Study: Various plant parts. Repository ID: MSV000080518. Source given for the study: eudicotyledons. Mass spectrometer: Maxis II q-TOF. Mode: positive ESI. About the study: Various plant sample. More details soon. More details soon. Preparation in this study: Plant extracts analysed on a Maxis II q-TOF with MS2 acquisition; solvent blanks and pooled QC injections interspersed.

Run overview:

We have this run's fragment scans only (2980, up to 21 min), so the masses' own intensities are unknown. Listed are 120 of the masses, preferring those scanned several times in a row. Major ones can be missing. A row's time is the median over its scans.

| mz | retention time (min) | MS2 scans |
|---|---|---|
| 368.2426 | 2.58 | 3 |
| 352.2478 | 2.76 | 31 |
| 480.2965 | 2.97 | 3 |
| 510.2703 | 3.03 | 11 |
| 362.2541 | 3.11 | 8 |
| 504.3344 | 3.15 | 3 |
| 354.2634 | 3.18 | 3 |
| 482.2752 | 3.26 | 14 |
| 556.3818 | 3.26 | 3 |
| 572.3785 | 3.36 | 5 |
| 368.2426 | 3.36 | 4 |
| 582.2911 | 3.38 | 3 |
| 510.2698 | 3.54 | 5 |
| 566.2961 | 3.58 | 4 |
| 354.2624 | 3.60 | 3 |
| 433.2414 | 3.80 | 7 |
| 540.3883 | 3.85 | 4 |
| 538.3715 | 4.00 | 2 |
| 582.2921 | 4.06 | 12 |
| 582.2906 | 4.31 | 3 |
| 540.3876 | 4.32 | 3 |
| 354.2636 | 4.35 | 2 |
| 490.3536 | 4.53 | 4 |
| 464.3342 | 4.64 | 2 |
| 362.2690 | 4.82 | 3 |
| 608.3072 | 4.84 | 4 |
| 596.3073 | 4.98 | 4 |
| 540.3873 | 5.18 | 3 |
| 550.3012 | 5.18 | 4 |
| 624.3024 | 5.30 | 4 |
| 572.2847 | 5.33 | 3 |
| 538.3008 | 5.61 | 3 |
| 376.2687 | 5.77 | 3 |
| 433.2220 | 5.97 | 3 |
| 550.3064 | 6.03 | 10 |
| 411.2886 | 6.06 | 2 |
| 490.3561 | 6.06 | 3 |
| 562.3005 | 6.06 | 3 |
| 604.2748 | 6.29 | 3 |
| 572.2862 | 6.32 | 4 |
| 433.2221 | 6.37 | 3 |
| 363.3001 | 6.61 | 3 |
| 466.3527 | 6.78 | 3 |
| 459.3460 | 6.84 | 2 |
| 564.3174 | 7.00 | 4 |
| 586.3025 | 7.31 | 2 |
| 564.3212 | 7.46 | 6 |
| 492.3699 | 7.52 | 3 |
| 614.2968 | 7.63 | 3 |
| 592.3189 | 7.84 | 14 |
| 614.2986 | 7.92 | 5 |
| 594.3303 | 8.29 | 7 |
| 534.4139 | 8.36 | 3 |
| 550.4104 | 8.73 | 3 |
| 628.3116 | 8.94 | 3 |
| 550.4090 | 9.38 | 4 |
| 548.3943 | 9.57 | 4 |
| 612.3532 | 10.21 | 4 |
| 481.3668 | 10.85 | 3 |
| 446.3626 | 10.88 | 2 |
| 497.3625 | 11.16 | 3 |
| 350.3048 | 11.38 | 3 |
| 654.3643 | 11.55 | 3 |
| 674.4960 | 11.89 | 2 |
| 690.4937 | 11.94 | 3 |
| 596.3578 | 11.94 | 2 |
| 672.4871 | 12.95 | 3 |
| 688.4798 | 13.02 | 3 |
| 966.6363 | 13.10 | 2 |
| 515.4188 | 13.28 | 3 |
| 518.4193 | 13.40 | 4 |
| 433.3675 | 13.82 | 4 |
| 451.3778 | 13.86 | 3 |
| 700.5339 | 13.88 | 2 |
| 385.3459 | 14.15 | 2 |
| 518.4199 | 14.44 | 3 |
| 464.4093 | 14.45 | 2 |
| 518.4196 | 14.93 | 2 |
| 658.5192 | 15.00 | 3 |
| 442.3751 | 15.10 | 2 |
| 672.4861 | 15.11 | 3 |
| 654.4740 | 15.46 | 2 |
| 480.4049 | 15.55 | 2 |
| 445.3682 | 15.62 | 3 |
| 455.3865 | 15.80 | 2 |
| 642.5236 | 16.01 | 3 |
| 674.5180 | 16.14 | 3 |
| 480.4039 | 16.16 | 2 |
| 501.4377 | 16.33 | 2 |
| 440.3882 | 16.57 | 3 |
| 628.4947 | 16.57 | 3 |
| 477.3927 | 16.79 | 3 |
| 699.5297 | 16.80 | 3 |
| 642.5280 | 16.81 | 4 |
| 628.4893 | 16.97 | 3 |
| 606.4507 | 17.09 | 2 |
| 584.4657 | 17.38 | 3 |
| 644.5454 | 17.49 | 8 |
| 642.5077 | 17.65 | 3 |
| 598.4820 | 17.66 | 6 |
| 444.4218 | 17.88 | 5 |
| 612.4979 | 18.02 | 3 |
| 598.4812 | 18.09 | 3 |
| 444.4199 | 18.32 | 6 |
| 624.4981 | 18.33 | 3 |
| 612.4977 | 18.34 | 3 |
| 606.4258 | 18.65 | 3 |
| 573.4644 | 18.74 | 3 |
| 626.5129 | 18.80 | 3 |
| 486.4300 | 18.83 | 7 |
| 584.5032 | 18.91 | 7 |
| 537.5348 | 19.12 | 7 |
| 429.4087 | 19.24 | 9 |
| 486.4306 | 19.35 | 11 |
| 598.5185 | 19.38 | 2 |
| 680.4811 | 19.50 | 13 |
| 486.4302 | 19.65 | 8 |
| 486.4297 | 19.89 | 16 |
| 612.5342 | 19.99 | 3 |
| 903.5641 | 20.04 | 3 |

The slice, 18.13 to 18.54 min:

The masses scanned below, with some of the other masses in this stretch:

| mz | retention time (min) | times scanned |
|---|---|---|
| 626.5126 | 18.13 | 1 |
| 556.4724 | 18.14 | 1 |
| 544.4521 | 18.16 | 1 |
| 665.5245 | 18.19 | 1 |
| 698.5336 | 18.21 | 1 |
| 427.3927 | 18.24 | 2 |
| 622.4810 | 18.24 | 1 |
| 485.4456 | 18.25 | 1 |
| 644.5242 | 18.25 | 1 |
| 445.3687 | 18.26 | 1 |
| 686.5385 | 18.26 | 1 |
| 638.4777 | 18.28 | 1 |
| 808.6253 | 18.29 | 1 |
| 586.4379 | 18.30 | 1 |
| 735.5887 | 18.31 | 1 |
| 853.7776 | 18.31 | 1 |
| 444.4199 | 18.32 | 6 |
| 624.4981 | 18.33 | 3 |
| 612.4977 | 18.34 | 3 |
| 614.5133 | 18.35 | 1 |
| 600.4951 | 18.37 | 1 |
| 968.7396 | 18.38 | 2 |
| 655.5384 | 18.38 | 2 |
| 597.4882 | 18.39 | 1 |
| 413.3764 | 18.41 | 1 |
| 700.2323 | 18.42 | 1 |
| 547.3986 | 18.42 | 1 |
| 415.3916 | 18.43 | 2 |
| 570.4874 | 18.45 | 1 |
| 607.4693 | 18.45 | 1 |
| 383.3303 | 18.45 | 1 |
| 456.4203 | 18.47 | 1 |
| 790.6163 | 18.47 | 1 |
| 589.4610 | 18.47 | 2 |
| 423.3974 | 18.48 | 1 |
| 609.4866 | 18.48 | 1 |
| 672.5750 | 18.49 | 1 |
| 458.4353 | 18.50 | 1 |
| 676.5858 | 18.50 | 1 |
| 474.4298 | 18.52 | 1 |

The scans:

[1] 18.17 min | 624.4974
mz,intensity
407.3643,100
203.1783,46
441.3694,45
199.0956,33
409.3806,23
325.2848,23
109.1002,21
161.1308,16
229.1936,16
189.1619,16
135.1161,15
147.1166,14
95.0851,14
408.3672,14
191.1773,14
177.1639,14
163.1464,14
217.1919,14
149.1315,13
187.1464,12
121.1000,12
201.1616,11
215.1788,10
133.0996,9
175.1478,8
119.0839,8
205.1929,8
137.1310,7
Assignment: Likely formula C40H62O4 ([M+NH4]+, ion C40H66NO4+). Estimated probability 0.85.
Peaks: 441.3694 C30H49O2+ (C10H17NO2 lost); 409.3806 C30H49+; 407.3643 C30H47+; 325.2848 C24H37+; 229.1936 C17H25+; 215.1788 C16H23+; 205.1929 C15H25+; 201.1616 C15H21+; 199.0956 C10H15O4+; 187.1464 C14H19+; 177.1639 C13H21+; 175.1478 C13H19+; 147.1166 C11H15+; 137.1310 C10H17+; 133.0996 C10H13+; 119.0839 C9H11+; 109.1002 C8H13+; 95.0851 C7H11+

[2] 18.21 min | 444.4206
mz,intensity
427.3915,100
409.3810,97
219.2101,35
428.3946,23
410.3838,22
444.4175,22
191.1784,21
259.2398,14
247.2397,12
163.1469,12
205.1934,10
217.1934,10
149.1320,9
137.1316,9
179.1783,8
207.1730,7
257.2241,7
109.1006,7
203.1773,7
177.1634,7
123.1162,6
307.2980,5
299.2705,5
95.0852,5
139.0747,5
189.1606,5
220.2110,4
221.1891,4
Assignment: Composition C30H54NO+; not identified further. A better scan would help confirm this. Estimated probability 0.96.
Peaks: 444.4175 precursor; 427.3915 C30H51O+ (NH3 lost); 409.3810 C30H49+ (H2O + NH3 lost); 307.2980 C21H39O+ (C9H15N lost); 299.2705 C22H35+ (C8H19NO lost); 259.2398 C19H31+ (C11H23NO lost); 257.2241 C19H29+ (C11H25NO lost); 247.2397 C18H31+ (C12H23NO lost); 221.1891 C15H25O+; 219.2101 C16H27+; 217.1934 C16H25+; 207.1730 C14H23O+; 205.1934 C15H25+; 179.1783 C13H23+; 177.1634 C13H21+; 137.1316 C10H17+; 109.1006 C8H13+; 95.0852 C7H11+

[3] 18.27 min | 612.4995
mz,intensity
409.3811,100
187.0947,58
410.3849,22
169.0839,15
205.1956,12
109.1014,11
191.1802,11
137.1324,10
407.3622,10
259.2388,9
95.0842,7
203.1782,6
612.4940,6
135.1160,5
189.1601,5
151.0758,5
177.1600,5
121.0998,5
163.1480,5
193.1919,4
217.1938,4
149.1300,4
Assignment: Likely formula C39H62O4 ([M+NH4]+, ion C39H66NO4+). Estimated probability 0.87.
Peaks: 612.4940 precursor; 409.3811 C30H49+; 407.3622 C30H47+; 259.2388 C19H31+; 217.1938 C16H25+; 205.1956 C15H25+; 187.0947 C9H15O4+; 169.0839 C9H13O3+; 151.0758 C9H11O2+; 137.1324 C10H17+; 109.1014 C8H13+; 95.0842 C7H11+

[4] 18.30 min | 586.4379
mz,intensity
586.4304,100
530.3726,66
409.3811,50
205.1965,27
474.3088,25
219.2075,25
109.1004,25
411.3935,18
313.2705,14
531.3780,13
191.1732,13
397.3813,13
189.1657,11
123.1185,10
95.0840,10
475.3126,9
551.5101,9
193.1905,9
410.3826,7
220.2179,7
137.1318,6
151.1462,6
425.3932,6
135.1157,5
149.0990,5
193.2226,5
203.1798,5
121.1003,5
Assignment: Mass differences fit C4H8 to 530.3726. Formula: undetermined. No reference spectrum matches.

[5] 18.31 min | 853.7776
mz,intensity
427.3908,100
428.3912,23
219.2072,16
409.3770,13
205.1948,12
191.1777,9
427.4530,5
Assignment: Composition C60H101O2+; not identified further. Estimated probability 0.93.
Peaks: 427.4530 C28H59O2+; 427.3908 C30H51O+; 205.1948 C15H25+

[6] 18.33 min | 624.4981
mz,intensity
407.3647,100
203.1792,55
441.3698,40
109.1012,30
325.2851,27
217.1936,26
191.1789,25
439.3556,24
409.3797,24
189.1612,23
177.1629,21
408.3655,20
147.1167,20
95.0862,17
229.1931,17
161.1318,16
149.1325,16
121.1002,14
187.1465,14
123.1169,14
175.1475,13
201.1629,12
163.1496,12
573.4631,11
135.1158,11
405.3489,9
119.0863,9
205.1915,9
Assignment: Likely formula C40H62O4 ([M+NH4]+, ion C40H66NO4+). Estimated probability 0.85.
Peaks: 441.3698 C30H49O2+ (C10H17NO2 lost); 439.3556 C30H47O2+ (C10H19NO2 lost); 409.3797 C30H49+; 407.3647 C30H47+; 405.3489 C30H45+; 325.2851 C24H37+; 229.1931 C17H25+; 217.1936 C16H25+; 201.1629 C15H21+; 187.1465 C14H19+; 177.1629 C13H21+; 175.1475 C13H19+; 147.1167 C11H15+; 119.0863 C9H11+; 109.1012 C8H13+; 95.0862 C7H11+

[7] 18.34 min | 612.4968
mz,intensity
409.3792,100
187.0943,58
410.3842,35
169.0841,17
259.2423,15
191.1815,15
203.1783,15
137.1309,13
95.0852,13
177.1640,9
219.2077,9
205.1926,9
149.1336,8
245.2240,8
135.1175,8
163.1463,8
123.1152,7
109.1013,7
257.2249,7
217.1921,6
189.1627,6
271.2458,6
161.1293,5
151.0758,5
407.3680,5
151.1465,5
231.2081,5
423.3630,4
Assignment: Likely formula C39H62O4 ([M+NH4]+, ion C39H66NO4+). Estimated probability 0.86.
Peaks: 423.3630 C30H47O+ (C9H19NO3 lost); 409.3792 C30H49+; 407.3680 C30H47+; 259.2423 C19H31+; 257.2249 C19H29+; 245.2240 C18H29+; 231.2081 C17H27+; 219.2077 C16H27+; 217.1921 C16H25+; 205.1926 C15H25+; 187.0943 C9H15O4+; 177.1640 C13H21+; 169.0841 C9H13O3+; 151.1465 C11H19+; 151.0758 C9H11O2+; 137.1309 C10H17+; 109.1013 C8H13+; 95.0852 C7H11+

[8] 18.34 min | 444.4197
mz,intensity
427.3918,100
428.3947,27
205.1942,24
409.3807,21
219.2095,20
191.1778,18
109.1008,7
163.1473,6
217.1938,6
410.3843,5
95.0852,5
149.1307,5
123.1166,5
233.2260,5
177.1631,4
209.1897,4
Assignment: Best ion formula, uncertain: C30H54NO+. A better scan would help confirm this. Estimated probability 0.89.
Peaks: 427.3918 C30H51O+ (NH3 lost); 409.3807 C30H49+ (H2O + NH3 lost); 233.2260 C17H29+; 219.2095 C16H27+; 217.1938 C16H25+; 209.1897 C14H25O+; 205.1942 C15H25+; 177.1631 C13H21+; 109.1008 C8H13+; 95.0852 C7H11+
Candidates for C30H50O [M+NH4]+, with the chance of each: beta-amyrin, CC1(C)CCC2(C)CCC3(C)C(=CCC4C5(C)CCC(O)C(C)(C)C5CCC43C)C2C1 (0.18); CC(C)C1=C2CCC3(C)C(CCC4C5(C)CCC(O)C(C)(C)C5CCC43C)C2(C)CC1 (0.03); not listed (0.79)

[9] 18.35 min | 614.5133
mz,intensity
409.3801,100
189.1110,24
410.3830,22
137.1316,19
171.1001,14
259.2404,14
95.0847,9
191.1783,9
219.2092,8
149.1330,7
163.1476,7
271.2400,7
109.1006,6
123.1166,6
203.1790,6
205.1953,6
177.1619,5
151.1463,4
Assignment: Likely formula C39H64O4 ([M+NH4]+, ion C39H68NO4+). Estimated probability 0.98. Class: Prenol lipids.
Peaks: 409.3801 C30H49+; 271.2400 C20H31+; 259.2404 C19H31+; 219.2092 C16H27+; 205.1953 C15H25+; 189.1110 C9H17O4+; 177.1619 C13H21+; 171.1001 C9H15O3+; 151.1463 C11H19+; 137.1316 C10H17+; 109.1006 C8H13+; 95.0847 C7H11+

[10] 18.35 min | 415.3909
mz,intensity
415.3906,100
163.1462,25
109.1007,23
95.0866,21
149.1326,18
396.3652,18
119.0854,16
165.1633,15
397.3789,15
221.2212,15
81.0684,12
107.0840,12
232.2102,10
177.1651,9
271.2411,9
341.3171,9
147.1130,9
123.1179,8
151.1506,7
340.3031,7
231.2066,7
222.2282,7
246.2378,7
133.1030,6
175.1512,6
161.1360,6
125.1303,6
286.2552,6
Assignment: Best ion formula, uncertain: C29H51O+. Estimated probability 0.66.
Peaks: 415.3906 precursor; 397.3789 C29H49+ (H2O lost); 341.3171 C25H41+ (C4H10O lost); 271.2411 C20H31+ (C9H20O lost); 177.1651 C13H21+; 165.1633 C12H21+; 119.0854 C9H11+; 109.1007 C8H13+; 107.0840 C8H11+; 95.0866 C7H11+; 81.0684 C6H9+

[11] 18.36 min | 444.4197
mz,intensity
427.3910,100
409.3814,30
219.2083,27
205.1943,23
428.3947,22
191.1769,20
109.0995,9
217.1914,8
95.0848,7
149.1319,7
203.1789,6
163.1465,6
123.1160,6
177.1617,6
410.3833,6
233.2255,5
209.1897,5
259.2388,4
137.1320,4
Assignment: Composition C30H54NO+; not identified further. A better scan would help confirm this. Estimated probability 0.94.
Peaks: 427.3910 C30H51O+ (NH3 lost); 409.3814 C30H49+ (H2O + NH3 lost); 259.2388 C19H31+ (C11H23NO lost); 233.2255 C17H29+; 219.2083 C16H27+; 209.1897 C14H25O+; 205.1943 C15H25+; 177.1617 C13H21+; 137.1320 C10H17+; 109.0995 C8H13+; 95.0848 C7H11+
Candidates for C30H50O [M+NH4]+, with the chance of each: beta-amyrin, CC1(C)CCC2(C)CCC3(C)C(=CCC4C5(C)CCC(O)C(C)(C)C5CCC43C)C2C1 (0.18); CC(C)C1=C2CCC3(C)C(CCC4C5(C)CCC(O)C(C)(C)C5CCC43C)C2(C)CC1 (0.03); not listed (0.79)

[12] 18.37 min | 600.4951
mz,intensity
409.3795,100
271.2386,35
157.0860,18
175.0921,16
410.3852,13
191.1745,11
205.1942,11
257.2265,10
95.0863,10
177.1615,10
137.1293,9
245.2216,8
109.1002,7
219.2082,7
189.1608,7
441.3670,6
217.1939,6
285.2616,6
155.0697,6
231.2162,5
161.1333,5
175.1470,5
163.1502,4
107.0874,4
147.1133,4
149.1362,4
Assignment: Likely formula C38H62O4 ([M+NH4]+, ion C38H66NO4+). Estimated probability 0.95. Class: Prenol lipids.
Peaks: 441.3670 C30H49O2+ (C8H17NO2 lost); 409.3795 C30H49+ (C8H17NO4 lost); 271.2386 C20H31+; 257.2265 C19H29+; 219.2082 C16H27+; 217.1939 C16H25+; 205.1942 C15H25+; 177.1615 C13H21+; 175.1470 C13H19+; 157.0860 C8H13O3+; 155.0697 C8H11O3+; 109.1002 C8H13+; 95.0863 C7H11+

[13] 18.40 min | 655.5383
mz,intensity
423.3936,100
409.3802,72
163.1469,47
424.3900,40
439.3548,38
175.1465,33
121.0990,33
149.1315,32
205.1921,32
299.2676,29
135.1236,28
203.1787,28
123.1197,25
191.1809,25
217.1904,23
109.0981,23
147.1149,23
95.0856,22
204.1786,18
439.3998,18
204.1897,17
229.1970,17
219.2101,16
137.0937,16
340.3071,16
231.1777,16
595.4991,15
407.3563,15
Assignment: Composition C41H71N2O4+; not identified further. This ion alone may not settle the call. Estimated probability 0.95.
Peaks: 299.2676 C17H35N2O2+; 229.1970 C17H25+; 219.2101 C16H27+; 217.1904 C11H25N2O2+; 205.1921 C10H25N2O2+; 175.1465 C13H19+; 147.1149 C11H15+; 95.0856 C7H11+

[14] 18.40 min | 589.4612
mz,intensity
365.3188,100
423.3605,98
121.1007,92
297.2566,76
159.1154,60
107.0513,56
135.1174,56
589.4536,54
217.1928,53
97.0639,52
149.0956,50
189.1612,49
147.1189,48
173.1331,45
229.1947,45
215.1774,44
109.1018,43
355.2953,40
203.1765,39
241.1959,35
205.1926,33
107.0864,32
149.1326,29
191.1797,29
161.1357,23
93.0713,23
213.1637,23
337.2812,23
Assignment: Best ion formula, uncertain: C40H61O3+. A better scan would help confirm this. Estimated probability 0.81.
Peaks: 589.4536 precursor; 423.3605 C30H47O+ (C10H14O2 lost); 365.3188 C27H41+; 355.2953 C25H39O+; 297.2566 C22H33+; 241.1959 C18H25+; 229.1947 C17H25+; 217.1928 C16H25+; 215.1774 C16H23+; 213.1637 C16H21+; 205.1926 C15H25+; 173.1331 C13H17+; 159.1154 C12H15+; 149.0956 C10H13O+; 109.1018 C8H13+; 107.0864 C8H11+; 97.0639 C6H9O+; 93.0713 C7H9+

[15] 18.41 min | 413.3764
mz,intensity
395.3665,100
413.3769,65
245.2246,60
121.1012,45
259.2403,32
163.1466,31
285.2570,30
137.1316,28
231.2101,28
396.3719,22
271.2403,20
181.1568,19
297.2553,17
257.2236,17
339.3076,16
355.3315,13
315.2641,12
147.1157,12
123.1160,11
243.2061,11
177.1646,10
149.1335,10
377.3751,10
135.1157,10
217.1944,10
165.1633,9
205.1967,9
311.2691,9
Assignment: Likely formula C29H48O ([M+H]+, ion C29H49O+). Estimated probability 0.84.
Peaks: 413.3769 precursor; 395.3665 C29H47+ (H2O lost); 355.3315 C26H43+ (C3H6O lost); 339.3076 C25H39+ (C4H10O lost); 315.2641 C22H35O+ (C7H14 lost); 311.2691 C23H35+ (C6H14O lost); 297.2553 C22H33+ (C7H16O lost); 285.2570 C21H33+ (C8H16O lost); 271.2403 C20H31+ (C9H18O lost); 259.2403 C19H31+ (C10H18O lost); 257.2236 C19H29+ (C10H20O lost); 245.2246 C18H29+ (C11H20O lost); 231.2101 C17H27+ (C12H22O lost); 217.1944 C16H25+ (C13H24O lost); 205.1967 C15H25+; 181.1568 C12H21O+; 177.1646 C13H21+; 165.1633 C12H21+; 147.1157 C11H15+; 137.1316 C10H17+
Candidates for C29H48O [M+H]+, with the chance of each: 24-Methylenelophenol, C=C(CCC(C)C1CCC2C3=CCC4C(C)C(O)CCC4(C)C3CCC21C)C(C)C (0.39); C=C(C)C1CCC2CCC3(C)C(CCC4C5(C)C(O)CCC(C)(C)C5CCC43C)C21 (0.03); not listed (0.58)

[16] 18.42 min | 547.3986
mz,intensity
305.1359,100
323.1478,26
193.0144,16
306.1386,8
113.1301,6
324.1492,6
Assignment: Neutral formula C33H54O6 ([M+H]+); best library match Tris(2-ethylhexyl)trimellitate, SMILES CCCCC(CC)COC(=O)c1ccc(C(=O)OCC(CC)CCCC)c(C(=O)OCC(CC)CCCC)c1. Regioisomers cannot be ruled out by MS2.
Peaks: 323.1478 C17H23O6+; 305.1359 C17H21O5+; 193.0144 C9H5O5+

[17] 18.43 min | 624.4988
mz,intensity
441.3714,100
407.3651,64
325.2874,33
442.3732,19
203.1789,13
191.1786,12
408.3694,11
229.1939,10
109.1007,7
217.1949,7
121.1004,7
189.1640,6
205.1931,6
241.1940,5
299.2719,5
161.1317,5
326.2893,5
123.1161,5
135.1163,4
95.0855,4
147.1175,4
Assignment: Likely formula C40H62O4 ([M+NH4]+, ion C40H66NO4+). Estimated probability 0.85.
Peaks: 441.3714 C30H49O2+ (C10H17NO2 lost); 407.3651 C30H47+; 325.2874 C24H37+; 299.2719 C22H35+; 241.1940 C18H25+; 229.1939 C17H25+; 217.1949 C16H25+; 205.1931 C15H25+; 147.1175 C11H15+; 109.1007 C8H13+; 95.0855 C7H11+

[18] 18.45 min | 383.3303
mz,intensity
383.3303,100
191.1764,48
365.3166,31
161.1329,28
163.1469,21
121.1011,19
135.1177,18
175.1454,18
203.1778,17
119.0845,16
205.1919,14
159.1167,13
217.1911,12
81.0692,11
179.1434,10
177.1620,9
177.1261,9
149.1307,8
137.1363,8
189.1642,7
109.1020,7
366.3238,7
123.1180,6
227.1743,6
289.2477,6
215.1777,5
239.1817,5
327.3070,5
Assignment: Composition C27H43O+; not identified further. Estimated probability 0.99.
Peaks: 383.3303 precursor; 365.3166 C27H41+ (H2O lost); 327.3070 C24H39+ (C3H4O lost); 239.1817 C18H23+ (C9H20O lost); 215.1777 C16H23+ (C11H20O lost); 179.1434 C12H19O+; 177.1620 C13H21+; 177.1261 C12H17O+; 159.1167 C12H15+; 119.0845 C9H11+; 109.1020 C8H13+; 81.0692 C6H9+

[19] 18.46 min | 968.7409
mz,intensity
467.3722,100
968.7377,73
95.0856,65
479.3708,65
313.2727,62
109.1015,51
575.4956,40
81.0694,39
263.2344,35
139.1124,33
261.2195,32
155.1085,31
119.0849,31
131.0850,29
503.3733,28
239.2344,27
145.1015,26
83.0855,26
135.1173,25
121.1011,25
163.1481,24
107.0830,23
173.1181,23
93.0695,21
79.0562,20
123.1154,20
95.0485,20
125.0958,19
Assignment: Best ion formula, uncertain: C55H102NO12+. A better scan would help confirm this. Estimated probability 0.70.
Peaks: 968.7377 precursor; 575.4956 C37H67O4+; 503.3733 C31H51O5+; 467.3722 C28H51O5+; 313.2727 C19H37O3+; 263.2344 C18H31O+; 261.2195 C18H29O+; 239.2344 C16H31O+; 173.1181 C9H17O3+; 145.1015 C11H13+; 139.1124 C9H15O+; 131.0850 C10H11+; 125.0958 C8H13O+; 119.0849 C9H11+; 109.1015 C8H13+; 95.0856 C7H11+; 95.0485 C6H7O+; 93.0695 C7H9+; 83.0855 C6H11+; 81.0694 C6H9+

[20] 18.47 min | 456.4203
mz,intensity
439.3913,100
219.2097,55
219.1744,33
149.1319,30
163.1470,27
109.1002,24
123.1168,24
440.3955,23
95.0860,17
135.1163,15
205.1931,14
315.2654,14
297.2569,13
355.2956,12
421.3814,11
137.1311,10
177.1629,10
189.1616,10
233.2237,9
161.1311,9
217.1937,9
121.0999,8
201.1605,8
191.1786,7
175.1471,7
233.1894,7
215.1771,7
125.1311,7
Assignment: Likely formula C31H50O ([M+NH4]+, ion C31H54NO+). Estimated probability 0.90.
Peaks: 439.3913 C31H51O+ (NH3 lost); 421.3814 C31H49+ (H2O + NH3 lost); 355.2956 C25H39O+ (C6H15N lost); 315.2654 C22H35O+ (C9H19N lost); 297.2569 C22H33+ (C9H21NO lost); 233.2237 C17H29+; 233.1894 C16H25O+; 219.2097 C16H27+; 219.1744 C15H23O+; 217.1937 C16H25+; 215.1771 C16H23+; 205.1931 C15H25+; 177.1629 C13H21+; 175.1471 C13H19+; 137.1311 C10H17+; 125.1311 C9H17+; 109.1002 C8H13+; 95.0860 C7H11+

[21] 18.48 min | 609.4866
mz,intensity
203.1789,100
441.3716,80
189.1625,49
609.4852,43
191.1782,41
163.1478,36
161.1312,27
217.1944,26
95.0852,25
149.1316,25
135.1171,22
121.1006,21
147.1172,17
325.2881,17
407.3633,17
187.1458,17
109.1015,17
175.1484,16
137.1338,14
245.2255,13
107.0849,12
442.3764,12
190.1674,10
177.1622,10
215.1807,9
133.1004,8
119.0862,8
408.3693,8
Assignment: Composition C40H65O4+; not identified further. Estimated probability 1.00. Class: Prenol lipids.
Peaks: 609.4852 precursor; 441.3716 C30H49O2+ (C10H16O2 lost); 407.3633 C30H47+; 325.2881 C24H37+; 245.2255 C18H29+; 217.1944 C16H25+; 215.1807 C16H23+; 187.1458 C14H19+; 177.1622 C13H21+; 175.1484 C13H19+; 147.1172 C11H15+; 137.1338 C10H17+; 133.1004 C10H13+; 119.0862 C9H11+; 109.1015 C8H13+; 107.0849 C8H11+; 95.0852 C7H11+

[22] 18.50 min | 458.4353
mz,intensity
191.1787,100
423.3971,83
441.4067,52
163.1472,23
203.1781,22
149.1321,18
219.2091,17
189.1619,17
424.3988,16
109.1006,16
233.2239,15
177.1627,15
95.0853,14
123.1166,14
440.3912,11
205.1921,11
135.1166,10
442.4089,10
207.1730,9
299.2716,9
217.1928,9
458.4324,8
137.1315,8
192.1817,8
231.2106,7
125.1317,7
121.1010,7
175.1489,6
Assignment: Composition C31H56NO+; not identified further. Estimated probability 0.98.
Peaks: 458.4324 precursor; 441.4067 C31H53O+ (NH3 lost); 423.3971 C31H51+ (H2O + NH3 lost); 299.2716 C22H35+ (C9H21NO lost); 233.2239 C17H29+; 231.2106 C17H27+; 219.2091 C16H27+; 217.1928 C16H25+; 207.1730 C14H23O+; 177.1627 C13H21+; 175.1489 C13H19+; 137.1315 C10H17+; 125.1317 C9H17+; 109.1006 C8H13+; 95.0853 C7H11+

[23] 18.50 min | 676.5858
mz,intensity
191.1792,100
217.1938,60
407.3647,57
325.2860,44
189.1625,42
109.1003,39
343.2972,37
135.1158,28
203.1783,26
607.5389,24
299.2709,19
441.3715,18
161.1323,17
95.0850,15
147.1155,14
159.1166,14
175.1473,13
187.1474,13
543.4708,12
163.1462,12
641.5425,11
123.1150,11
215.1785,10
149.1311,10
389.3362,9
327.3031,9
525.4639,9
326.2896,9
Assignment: Likely formula C42H74O5 ([M+NH4]+, ion C42H78NO5+). Estimated probability 0.94. Class: Prenol lipids.
Peaks: 641.5425 C42H73O4+ (H2O + NH3 lost); 543.4708 C36H63O3+ (C6H15NO2 lost); 389.3362 C26H45O2+; 343.2972 C24H39O+; 327.3031 C24H39+; 325.2860 C24H37+; 299.2709 C22H35+; 217.1938 C16H25+; 215.1785 C16H23+; 187.1474 C14H19+; 175.1473 C13H19+; 159.1166 C12H15+; 147.1155 C11H15+; 109.1003 C8H13+; 95.0850 C7H11+

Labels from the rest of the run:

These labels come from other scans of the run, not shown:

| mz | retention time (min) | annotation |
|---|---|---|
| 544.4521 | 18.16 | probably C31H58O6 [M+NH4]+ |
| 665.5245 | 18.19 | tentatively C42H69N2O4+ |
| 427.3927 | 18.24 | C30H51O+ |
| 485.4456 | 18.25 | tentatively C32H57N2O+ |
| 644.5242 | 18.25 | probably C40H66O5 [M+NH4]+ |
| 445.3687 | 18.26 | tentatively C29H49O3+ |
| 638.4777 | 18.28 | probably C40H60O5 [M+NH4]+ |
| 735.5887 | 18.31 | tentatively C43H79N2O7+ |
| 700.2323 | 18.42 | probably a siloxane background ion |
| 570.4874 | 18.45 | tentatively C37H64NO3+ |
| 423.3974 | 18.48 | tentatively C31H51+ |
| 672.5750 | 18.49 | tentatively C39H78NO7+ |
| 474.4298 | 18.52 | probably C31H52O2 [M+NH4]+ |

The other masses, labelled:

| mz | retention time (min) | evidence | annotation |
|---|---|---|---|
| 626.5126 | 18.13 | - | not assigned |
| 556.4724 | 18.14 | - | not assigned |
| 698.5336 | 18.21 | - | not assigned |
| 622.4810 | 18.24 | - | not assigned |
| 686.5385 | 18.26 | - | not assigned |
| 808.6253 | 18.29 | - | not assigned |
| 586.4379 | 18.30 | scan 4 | not assigned |
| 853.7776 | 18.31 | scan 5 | C60H101O2+ |
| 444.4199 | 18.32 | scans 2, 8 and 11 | probably C30H54NO+ |
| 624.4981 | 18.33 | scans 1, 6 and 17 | probably C40H62O4 [M+NH4]+ |
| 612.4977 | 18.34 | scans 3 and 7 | probably C39H62O4 [M+NH4]+ |
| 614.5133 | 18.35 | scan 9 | probably C39H64O4 [M+NH4]+ |
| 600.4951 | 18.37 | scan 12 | probably C38H62O4 [M+NH4]+ |
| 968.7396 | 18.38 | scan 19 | tentatively C55H102NO12+ |
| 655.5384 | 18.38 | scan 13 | probably C41H71N2O4+ |
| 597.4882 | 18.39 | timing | probably [M+H]+ of the molecule that gives 614.5133 (C39H64O4) |
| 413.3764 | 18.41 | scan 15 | probably C29H48O [M+H]+ |
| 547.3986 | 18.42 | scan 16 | putatively Tris(2-ethylhexyl)trimellitate or an isomer, C33H54O6 [M+H]+, usually a lab contaminant |
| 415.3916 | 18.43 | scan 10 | tentatively C29H51O+ |
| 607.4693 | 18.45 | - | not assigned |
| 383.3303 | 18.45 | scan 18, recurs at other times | C27H43O+ (perhaps background, or a peak's tail) |
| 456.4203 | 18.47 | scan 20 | probably C31H50O [M+NH4]+ |
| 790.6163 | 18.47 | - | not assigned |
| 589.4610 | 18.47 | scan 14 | tentatively C40H61O3+ |
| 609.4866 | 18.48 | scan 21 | C40H65O4+ |
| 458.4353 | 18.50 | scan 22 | C31H56NO+ |
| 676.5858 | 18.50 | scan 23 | probably C42H74O5 [M+NH4]+ |

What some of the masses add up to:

- At 18.35 min, 2 masses probably come from one molecule, C39H64O4: 614.5133 [M+NH4]+ and 597.4882 [M+H]+.